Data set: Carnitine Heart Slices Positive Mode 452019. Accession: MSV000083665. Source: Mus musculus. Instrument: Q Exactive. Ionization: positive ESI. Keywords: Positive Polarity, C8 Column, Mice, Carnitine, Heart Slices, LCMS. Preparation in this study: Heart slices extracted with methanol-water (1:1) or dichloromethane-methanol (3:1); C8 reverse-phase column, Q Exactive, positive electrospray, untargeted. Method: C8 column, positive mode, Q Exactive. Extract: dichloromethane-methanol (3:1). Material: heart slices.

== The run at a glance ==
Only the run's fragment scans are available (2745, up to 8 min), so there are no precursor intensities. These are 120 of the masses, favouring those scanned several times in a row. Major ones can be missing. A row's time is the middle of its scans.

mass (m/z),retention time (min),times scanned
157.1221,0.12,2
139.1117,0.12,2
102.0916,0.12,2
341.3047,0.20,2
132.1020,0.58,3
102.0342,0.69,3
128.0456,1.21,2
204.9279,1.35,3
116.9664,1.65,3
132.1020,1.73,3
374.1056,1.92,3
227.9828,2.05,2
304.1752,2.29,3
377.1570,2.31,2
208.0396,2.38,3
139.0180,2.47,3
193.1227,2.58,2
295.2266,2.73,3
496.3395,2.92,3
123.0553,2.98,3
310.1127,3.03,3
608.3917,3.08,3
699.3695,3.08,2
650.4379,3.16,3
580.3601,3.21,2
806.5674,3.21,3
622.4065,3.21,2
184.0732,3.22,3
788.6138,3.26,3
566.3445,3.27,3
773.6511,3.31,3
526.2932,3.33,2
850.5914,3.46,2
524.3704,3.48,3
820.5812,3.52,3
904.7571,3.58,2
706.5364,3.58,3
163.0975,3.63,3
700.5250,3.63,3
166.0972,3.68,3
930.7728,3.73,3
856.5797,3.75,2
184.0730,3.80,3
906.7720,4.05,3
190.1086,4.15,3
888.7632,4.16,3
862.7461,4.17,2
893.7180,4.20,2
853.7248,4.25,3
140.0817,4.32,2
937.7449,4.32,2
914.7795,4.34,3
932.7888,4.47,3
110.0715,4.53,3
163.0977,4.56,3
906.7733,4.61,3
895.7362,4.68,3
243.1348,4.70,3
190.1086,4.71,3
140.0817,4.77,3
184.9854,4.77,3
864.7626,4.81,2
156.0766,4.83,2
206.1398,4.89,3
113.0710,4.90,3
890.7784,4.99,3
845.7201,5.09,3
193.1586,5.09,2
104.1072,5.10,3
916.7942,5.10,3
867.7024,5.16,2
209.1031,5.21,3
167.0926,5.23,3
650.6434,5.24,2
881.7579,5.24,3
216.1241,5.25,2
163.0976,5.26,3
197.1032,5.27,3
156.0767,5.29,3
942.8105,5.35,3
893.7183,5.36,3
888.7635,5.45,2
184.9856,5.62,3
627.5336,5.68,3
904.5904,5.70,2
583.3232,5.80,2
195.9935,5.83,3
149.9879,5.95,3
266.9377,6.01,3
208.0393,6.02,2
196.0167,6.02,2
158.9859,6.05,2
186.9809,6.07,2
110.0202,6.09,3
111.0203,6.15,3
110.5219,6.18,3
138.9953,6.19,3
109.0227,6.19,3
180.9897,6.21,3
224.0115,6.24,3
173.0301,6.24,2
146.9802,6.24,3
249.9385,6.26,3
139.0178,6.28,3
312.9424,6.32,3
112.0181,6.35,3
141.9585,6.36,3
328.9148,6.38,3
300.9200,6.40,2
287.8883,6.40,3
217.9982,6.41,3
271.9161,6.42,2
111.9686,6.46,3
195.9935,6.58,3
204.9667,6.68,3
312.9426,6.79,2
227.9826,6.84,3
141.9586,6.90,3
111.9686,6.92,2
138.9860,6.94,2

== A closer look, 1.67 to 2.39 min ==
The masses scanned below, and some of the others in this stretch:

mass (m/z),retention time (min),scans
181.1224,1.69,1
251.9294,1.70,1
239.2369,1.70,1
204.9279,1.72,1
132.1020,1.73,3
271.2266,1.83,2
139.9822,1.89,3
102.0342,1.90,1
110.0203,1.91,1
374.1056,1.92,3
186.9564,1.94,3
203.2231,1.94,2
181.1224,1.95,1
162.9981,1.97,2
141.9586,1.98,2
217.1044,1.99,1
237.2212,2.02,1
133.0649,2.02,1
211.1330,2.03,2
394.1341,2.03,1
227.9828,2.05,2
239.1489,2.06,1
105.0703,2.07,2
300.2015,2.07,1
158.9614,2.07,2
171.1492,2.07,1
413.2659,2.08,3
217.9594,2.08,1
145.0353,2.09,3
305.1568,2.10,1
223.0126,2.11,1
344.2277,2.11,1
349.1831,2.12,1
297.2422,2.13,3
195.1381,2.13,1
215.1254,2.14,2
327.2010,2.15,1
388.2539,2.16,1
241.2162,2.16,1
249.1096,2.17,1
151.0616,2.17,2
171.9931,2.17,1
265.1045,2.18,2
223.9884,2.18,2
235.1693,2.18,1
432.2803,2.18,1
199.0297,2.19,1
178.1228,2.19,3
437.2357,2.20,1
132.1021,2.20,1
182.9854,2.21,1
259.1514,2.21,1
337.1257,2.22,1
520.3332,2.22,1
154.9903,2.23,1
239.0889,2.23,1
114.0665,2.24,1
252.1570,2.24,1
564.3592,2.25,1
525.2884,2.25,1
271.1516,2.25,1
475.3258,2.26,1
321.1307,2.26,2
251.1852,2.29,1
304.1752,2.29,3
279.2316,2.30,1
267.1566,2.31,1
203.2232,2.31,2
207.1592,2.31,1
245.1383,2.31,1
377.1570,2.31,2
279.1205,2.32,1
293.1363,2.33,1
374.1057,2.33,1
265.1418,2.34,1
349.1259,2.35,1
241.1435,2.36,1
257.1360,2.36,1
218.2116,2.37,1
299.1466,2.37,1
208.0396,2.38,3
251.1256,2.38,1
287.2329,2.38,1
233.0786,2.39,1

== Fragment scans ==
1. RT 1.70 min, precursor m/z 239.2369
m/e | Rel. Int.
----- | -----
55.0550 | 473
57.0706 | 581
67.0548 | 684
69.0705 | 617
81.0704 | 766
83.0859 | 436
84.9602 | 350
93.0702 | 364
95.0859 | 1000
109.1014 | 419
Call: Fragment formulas: 95.0859 C7H11+, 81.0704 C6H9+, 69.0705 C5H9+, 67.0548 C5H7+. Likely formula C16H30O ([M+H]+, ion C16H31O+). Confidence 0.77.
Chance of each structure for C16H30O [M+H]+:
hexadec-1-yn-3-ol, C#CC(O)CCCCCCCCCCCCC: 11%
15-Hexadecenal, C=CCCCCCCCCCCCCCC=O: 6%
Hexadec-8-en-2-one, CCCCCCCC=CCCCCCC(C)=O: 3%
not listed: 80%

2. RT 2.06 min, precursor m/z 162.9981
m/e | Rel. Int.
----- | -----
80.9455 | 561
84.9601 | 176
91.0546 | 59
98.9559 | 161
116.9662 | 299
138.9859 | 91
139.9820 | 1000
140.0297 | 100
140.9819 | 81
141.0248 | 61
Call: Reads as inorganic or metal-containing ion. Confidence 0.80.

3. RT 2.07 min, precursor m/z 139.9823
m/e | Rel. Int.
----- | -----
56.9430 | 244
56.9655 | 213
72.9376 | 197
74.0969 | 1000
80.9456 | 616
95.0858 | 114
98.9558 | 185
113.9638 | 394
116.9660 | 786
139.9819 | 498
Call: Reads as inorganic or metal-containing ion. Confidence 0.80.

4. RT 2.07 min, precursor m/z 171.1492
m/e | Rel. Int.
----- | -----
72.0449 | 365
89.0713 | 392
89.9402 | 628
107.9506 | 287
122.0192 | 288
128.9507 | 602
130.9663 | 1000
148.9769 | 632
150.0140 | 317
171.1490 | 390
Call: Tentative composition C9H19N2O+. A better scan would help confirm this. Some main peaks are unassigned, so the spectrum may be mixed.

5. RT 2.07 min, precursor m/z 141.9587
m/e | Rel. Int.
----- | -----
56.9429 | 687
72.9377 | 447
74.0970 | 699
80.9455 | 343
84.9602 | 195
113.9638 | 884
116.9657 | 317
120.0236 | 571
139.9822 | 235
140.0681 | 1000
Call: Probably not a sample metabolite as such: iron adduct ion, FeC3H4NO2+. Confidence 0.97.

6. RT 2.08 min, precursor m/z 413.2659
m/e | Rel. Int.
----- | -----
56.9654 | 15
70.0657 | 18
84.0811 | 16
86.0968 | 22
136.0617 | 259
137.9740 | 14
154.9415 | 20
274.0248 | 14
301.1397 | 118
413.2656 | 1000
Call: Tentative composition C24H38NaO4+. A better scan would help confirm this.

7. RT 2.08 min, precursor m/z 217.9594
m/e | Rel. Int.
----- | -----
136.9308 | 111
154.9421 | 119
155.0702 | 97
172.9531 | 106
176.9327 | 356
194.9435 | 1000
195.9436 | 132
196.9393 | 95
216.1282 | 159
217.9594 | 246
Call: Reads as inorganic or metal-containing ion. A better scan would help confirm this. Confidence 0.78.

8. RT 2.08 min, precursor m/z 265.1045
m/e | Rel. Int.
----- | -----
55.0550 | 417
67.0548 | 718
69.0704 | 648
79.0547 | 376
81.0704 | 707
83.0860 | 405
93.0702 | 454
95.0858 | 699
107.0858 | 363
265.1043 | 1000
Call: By mass alone: 95.0858 C7H11+, 93.0702 C7H9+, 81.0704 C6H9+, 69.0704 C5H9+, 67.0548 C5H7+.

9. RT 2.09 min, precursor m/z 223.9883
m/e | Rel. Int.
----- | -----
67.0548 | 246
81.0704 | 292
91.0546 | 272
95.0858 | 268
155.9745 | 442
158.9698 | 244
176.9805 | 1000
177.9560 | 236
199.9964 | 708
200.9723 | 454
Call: Probably not a sample metabolite as such: iron adduct ion, FeC8H7N3Na+. A better scan would help confirm this. Confidence 0.92.

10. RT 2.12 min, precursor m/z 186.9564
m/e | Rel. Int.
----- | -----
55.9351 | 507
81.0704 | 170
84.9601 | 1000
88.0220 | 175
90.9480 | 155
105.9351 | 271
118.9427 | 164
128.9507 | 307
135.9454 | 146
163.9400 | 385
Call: Reads as inorganic or metal-containing ion. Confidence 0.80.

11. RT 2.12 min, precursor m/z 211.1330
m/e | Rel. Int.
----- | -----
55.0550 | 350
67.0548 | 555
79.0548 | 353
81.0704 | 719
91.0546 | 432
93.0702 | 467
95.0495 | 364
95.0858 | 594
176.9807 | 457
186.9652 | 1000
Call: By mass alone: 95.0858 C7H11+, 93.0702 C7H9+, 91.0546 C7H7+, 81.0704 C6H9+, 67.0548 C5H7+. Often a marker: 91.0546 (benzyl or tropylium); isomers are possible.

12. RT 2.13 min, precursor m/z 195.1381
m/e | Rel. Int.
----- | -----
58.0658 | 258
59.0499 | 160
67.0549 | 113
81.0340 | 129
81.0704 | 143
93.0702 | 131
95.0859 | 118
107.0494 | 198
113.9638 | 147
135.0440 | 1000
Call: Peaks explained: 107.0494 C7H7O+, 81.0704 C6H9+, 59.0499 C3H7O+. Likely formula C12H18O2 ([M+H]+, ion C12H19O2+).

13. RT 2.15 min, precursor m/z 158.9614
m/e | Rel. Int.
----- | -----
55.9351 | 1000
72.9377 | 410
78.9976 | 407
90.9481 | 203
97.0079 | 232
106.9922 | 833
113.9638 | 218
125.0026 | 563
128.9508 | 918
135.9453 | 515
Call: Reads as salt cluster ion. Confidence 0.80.

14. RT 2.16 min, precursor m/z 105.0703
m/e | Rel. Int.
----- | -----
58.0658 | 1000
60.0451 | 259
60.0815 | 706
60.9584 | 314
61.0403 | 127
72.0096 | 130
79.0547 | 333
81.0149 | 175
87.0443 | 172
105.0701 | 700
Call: By mass alone: 79.0547 C6H7+.

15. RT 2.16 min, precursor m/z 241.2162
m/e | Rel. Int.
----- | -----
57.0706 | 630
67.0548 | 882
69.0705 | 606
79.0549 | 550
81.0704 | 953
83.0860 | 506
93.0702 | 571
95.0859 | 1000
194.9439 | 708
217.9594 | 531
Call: Tentatively the lipid FA 15:1 (C15H28O2, [M+H]+). Confidence 0.56.

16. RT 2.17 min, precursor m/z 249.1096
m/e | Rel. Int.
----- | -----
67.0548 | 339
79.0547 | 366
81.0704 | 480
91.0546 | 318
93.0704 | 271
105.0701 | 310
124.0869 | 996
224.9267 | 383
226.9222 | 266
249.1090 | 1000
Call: Tentative composition C12H18NaO4+. A better scan would help confirm this. Confidence 0.75.

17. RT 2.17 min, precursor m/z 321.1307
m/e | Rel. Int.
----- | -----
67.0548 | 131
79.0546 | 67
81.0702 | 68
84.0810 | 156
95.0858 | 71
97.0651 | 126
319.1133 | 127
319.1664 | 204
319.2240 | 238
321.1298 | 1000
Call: By mass alone: 97.0651 C6H9O+, 95.0858 C7H11+, 84.0810 C5H10N+, 81.0702 C6H9+, 67.0548 C5H7+. Often a marker: 84.0810 (lysine or pipecolate immonium); isomers are possible.

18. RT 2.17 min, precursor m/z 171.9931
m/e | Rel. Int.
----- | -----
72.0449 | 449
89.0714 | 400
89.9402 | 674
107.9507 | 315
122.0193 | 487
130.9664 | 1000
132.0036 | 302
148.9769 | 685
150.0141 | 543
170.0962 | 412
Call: Reads as inorganic or metal-containing ion. A better scan would help confirm this. Confidence 0.78.

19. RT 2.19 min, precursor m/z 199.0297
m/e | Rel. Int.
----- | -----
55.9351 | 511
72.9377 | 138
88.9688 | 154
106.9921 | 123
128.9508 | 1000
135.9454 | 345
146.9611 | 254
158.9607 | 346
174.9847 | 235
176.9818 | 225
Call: Reads as inorganic or metal-containing ion. Confidence 0.80.

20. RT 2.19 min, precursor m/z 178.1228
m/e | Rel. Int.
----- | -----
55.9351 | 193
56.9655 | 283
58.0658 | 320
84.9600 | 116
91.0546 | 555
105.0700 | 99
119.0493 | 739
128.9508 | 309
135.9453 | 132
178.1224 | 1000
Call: Neutral losses: C3H9N to 119.0493. Assigned ions: 119.0493 C8H7O+, 91.0546 C7H7+, 58.0658 C3H8N+. Likely formula C11H15NO ([M+H]+, ion C11H16NO+). Confidence 0.81.

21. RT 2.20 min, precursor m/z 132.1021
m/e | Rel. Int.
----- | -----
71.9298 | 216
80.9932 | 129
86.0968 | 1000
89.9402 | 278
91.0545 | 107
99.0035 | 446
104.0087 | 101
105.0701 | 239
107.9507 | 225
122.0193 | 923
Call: Neutral losses: CH2O2 to 86.0968. Likely formula C6H13NO2 ([M+H]+, ion C6H14NO2+). Some main peaks are unassigned, so the spectrum may be mixed.

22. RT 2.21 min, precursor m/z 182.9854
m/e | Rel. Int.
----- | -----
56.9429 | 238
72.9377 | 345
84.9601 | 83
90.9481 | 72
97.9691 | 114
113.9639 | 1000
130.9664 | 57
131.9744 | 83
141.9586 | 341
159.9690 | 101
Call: Reads as inorganic or metal-containing ion. Confidence 0.80.

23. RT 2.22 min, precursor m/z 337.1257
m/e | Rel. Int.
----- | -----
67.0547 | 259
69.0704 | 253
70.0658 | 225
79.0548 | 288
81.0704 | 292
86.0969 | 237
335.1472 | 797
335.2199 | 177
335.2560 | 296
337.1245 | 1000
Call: By mass alone: 86.0969 C5H12N+, 81.0704 C6H9+, 79.0548 C6H7+, 69.0704 C5H9+, 67.0547 C5H7+. Often a marker: 86.0969 (leucine or isoleucine immonium); isomers are possible.

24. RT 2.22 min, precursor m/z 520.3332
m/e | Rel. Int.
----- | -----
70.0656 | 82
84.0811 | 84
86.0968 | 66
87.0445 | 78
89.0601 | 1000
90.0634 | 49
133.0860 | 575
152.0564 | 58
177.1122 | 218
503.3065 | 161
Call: Assigned ions: 503.3065 C22H47O12+, 177.1122 C8H17O4+, 152.0564 C4H10NO5+, 133.0860 C6H13O3+, 89.0601 C4H9O2+, 87.0445 C4H7O2+. The ion is C22H50NO12+. Confidence 0.98. Class: Organooxygen compounds.

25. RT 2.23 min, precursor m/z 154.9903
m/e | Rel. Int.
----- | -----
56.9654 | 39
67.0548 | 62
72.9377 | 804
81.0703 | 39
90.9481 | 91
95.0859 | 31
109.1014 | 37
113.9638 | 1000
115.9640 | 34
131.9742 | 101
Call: Probably not a sample metabolite as such: iron adduct ion, FeC4H7N2O+. Confidence 0.94.

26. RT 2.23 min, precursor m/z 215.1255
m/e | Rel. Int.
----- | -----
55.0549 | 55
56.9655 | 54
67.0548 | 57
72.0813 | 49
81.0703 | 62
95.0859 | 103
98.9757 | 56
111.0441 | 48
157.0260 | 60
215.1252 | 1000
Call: By mass alone: 72.0813 C4H10N+.

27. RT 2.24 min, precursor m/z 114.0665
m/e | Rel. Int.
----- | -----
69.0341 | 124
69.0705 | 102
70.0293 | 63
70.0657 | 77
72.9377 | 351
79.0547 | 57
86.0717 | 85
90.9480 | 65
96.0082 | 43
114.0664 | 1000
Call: Neutral losses: CO to 86.0717. Tentative composition C4H8N3O+. A better scan would help confirm this.

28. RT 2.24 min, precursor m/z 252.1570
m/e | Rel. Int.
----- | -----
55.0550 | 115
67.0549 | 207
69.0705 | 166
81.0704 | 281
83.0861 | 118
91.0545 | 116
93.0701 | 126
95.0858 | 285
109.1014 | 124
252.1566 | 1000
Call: Tentative composition C12H23NNaO3+. Another ion of the same compound would help confirm this. Confidence 0.65.

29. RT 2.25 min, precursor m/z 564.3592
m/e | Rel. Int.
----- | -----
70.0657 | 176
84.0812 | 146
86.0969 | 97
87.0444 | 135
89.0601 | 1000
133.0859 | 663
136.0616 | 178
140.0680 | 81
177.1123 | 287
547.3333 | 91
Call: Fragment formulas: 177.1123 C8H17O4+, 133.0859 C6H13O3+, 89.0601 C4H9O2+. The ion is C24H54NO13+. Confidence 0.99.

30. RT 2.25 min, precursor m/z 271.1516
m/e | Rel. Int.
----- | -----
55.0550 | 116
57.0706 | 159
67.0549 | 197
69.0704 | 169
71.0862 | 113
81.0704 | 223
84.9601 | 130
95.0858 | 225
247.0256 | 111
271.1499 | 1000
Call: By mass alone: 95.0858 C7H11+, 81.0704 C6H9+, 69.0704 C5H9+, 67.0549 C5H7+, 57.0706 C4H9+. Candidate ion formulas, none certain: C18H23S+, score 0.19.

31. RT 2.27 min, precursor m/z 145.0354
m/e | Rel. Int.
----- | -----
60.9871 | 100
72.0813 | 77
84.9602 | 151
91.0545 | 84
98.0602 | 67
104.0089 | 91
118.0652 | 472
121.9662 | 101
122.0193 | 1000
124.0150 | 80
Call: No annotation.

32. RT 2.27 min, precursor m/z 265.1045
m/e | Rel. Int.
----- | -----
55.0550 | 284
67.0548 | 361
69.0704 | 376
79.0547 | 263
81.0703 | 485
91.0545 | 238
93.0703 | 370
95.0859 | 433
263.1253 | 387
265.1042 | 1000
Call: Tentative composition C12H18NaO5+. A better scan would help confirm this. Confidence 0.69.

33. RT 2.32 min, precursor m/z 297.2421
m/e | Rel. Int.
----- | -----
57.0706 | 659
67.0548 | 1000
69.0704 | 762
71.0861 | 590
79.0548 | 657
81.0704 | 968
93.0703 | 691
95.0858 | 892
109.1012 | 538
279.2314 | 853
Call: By mass alone: 95.0858 C7H11+, 93.0703 C7H9+, 81.0704 C6H9+, 69.0704 C5H9+, 67.0548 C5H7+.

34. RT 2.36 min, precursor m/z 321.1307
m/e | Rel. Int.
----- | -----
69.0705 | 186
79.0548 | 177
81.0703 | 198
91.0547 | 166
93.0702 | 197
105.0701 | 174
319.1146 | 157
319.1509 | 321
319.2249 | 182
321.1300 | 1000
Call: Fragments: 93.0702 C7H9+, 81.0703 C6H9+, 79.0548 C6H7+, 69.0705 C5H9+. Tentative composition C15H22NaO6+. Confidence 0.80.

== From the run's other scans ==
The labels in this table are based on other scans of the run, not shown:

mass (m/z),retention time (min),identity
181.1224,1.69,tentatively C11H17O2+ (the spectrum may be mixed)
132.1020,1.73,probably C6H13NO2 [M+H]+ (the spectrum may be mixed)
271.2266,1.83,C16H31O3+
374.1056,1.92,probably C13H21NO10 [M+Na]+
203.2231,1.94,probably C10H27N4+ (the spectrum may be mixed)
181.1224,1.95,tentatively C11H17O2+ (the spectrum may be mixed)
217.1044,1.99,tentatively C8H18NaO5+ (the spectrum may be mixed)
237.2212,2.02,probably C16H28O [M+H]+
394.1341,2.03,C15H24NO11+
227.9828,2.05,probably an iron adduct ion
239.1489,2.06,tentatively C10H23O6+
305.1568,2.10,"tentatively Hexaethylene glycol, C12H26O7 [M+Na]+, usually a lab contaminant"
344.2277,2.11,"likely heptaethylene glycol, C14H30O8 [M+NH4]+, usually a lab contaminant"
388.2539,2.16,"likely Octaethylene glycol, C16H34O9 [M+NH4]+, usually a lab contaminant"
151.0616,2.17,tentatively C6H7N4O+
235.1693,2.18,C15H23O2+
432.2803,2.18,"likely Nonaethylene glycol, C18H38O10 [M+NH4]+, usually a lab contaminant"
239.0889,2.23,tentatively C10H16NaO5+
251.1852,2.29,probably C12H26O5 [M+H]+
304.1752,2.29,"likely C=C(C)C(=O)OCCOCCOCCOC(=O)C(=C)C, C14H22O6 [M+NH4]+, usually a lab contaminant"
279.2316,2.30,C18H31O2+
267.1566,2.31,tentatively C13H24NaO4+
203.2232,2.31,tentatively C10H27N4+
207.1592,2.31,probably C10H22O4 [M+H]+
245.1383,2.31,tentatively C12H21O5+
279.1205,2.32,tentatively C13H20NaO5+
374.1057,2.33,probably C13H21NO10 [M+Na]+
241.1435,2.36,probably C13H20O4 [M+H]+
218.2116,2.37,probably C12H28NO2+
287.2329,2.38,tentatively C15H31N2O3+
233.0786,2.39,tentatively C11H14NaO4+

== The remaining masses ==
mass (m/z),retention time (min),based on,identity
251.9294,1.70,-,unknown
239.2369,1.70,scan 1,probably C16H30O [M+H]+
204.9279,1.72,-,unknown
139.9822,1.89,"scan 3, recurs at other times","probably an inorganic or metal-containing ion (perhaps background, or a peak's tail)"
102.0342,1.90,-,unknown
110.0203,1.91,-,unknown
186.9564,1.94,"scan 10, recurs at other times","probably an inorganic or metal-containing ion (perhaps background, or a peak's tail)"
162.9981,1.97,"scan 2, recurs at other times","probably an inorganic or metal-containing ion (perhaps background, or a peak's tail)"
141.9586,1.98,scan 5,probably an iron adduct ion
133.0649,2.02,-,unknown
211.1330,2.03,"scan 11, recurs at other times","unknown (perhaps background, or a peak's tail)"
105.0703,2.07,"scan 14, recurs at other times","unknown (perhaps background, or a peak's tail)"
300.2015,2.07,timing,"probably [M+NH4]+ of the molecule that gives 305.1568 (tentatively Hexaethylene glycol), usually a lab contaminant"
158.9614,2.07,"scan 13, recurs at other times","probably a salt cluster ion (perhaps background, or a peak's tail)"
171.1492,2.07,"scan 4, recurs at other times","tentatively C9H19N2O+ (the spectrum may be mixed) (perhaps background, or a peak's tail)"
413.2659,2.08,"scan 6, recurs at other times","tentatively C24H38NaO4+ (perhaps background, or a peak's tail)"
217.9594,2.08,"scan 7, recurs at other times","probably an inorganic or metal-containing ion (perhaps background, or a peak's tail)"
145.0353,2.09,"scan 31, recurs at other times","unknown (perhaps background, or a peak's tail)"
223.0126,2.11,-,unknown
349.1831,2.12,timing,"probably [M+Na]+ of the molecule that gives 344.2277 (likely heptaethylene glycol), usually a lab contaminant"
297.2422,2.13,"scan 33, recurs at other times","unknown (perhaps background, or a peak's tail)"
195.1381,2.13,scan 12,probably C12H18O2 [M+H]+
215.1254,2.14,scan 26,unknown
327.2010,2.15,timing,"probably [M+H]+ of the molecule that gives 344.2277 (likely heptaethylene glycol), usually a lab contaminant"
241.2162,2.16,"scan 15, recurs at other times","tentatively FA 15:1, C15H28O2 [M+H]+ (perhaps background, or a peak's tail)"
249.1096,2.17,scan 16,tentatively C12H18NaO4+
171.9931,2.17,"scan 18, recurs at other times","probably an inorganic or metal-containing ion (perhaps background, or a peak's tail)"
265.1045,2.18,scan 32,tentatively C12H18NaO5+
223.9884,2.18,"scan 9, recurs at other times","probably an iron adduct ion (perhaps background, or a peak's tail)"
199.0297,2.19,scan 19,probably an inorganic or metal-containing ion
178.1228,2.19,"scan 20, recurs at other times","probably C11H15NO [M+H]+ (perhaps background, or a peak's tail)"
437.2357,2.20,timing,"probably [M+Na]+ of the molecule that gives 432.2803 (likely Nonaethylene glycol), usually a lab contaminant"
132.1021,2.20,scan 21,probably C6H13NO2 [M+H]+ (the spectrum may be mixed)
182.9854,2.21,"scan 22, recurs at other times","probably an inorganic or metal-containing ion (perhaps background, or a peak's tail)"
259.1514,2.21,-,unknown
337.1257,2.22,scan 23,unknown
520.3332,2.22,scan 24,C22H50NO12+
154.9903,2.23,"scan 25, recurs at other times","probably an iron adduct ion (perhaps background, or a peak's tail)"
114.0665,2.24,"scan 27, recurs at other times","tentatively C4H8N3O+ (perhaps background, or a peak's tail)"
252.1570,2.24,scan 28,tentatively C12H23NNaO3+
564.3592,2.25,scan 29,C24H54NO13+
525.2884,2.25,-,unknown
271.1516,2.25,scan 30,unknown
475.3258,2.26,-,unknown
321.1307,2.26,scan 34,tentatively C15H22NaO6+
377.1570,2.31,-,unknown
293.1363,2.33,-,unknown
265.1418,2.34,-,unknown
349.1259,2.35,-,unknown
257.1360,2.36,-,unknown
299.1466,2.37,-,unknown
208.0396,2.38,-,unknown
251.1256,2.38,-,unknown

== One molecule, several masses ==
- At 2.10 min, 2 masses probably come from one molecule, tentatively Hexaethylene glycol (C12H26O7), usually a lab contaminant: 305.1568 [M+Na]+ and 300.2015 [M+NH4]+.
- At 2.11 min, 3 masses probably come from one molecule, likely heptaethylene glycol (C14H30O8), usually a lab contaminant: 344.2277 [M+NH4]+, 327.2010 [M+H]+ and 349.1831 [M+Na]+.
- At 2.18 min, 2 masses probably come from one molecule, likely Nonaethylene glycol (C18H38O10), usually a lab contaminant: 432.2803 [M+NH4]+ and 437.2357 [M+Na]+.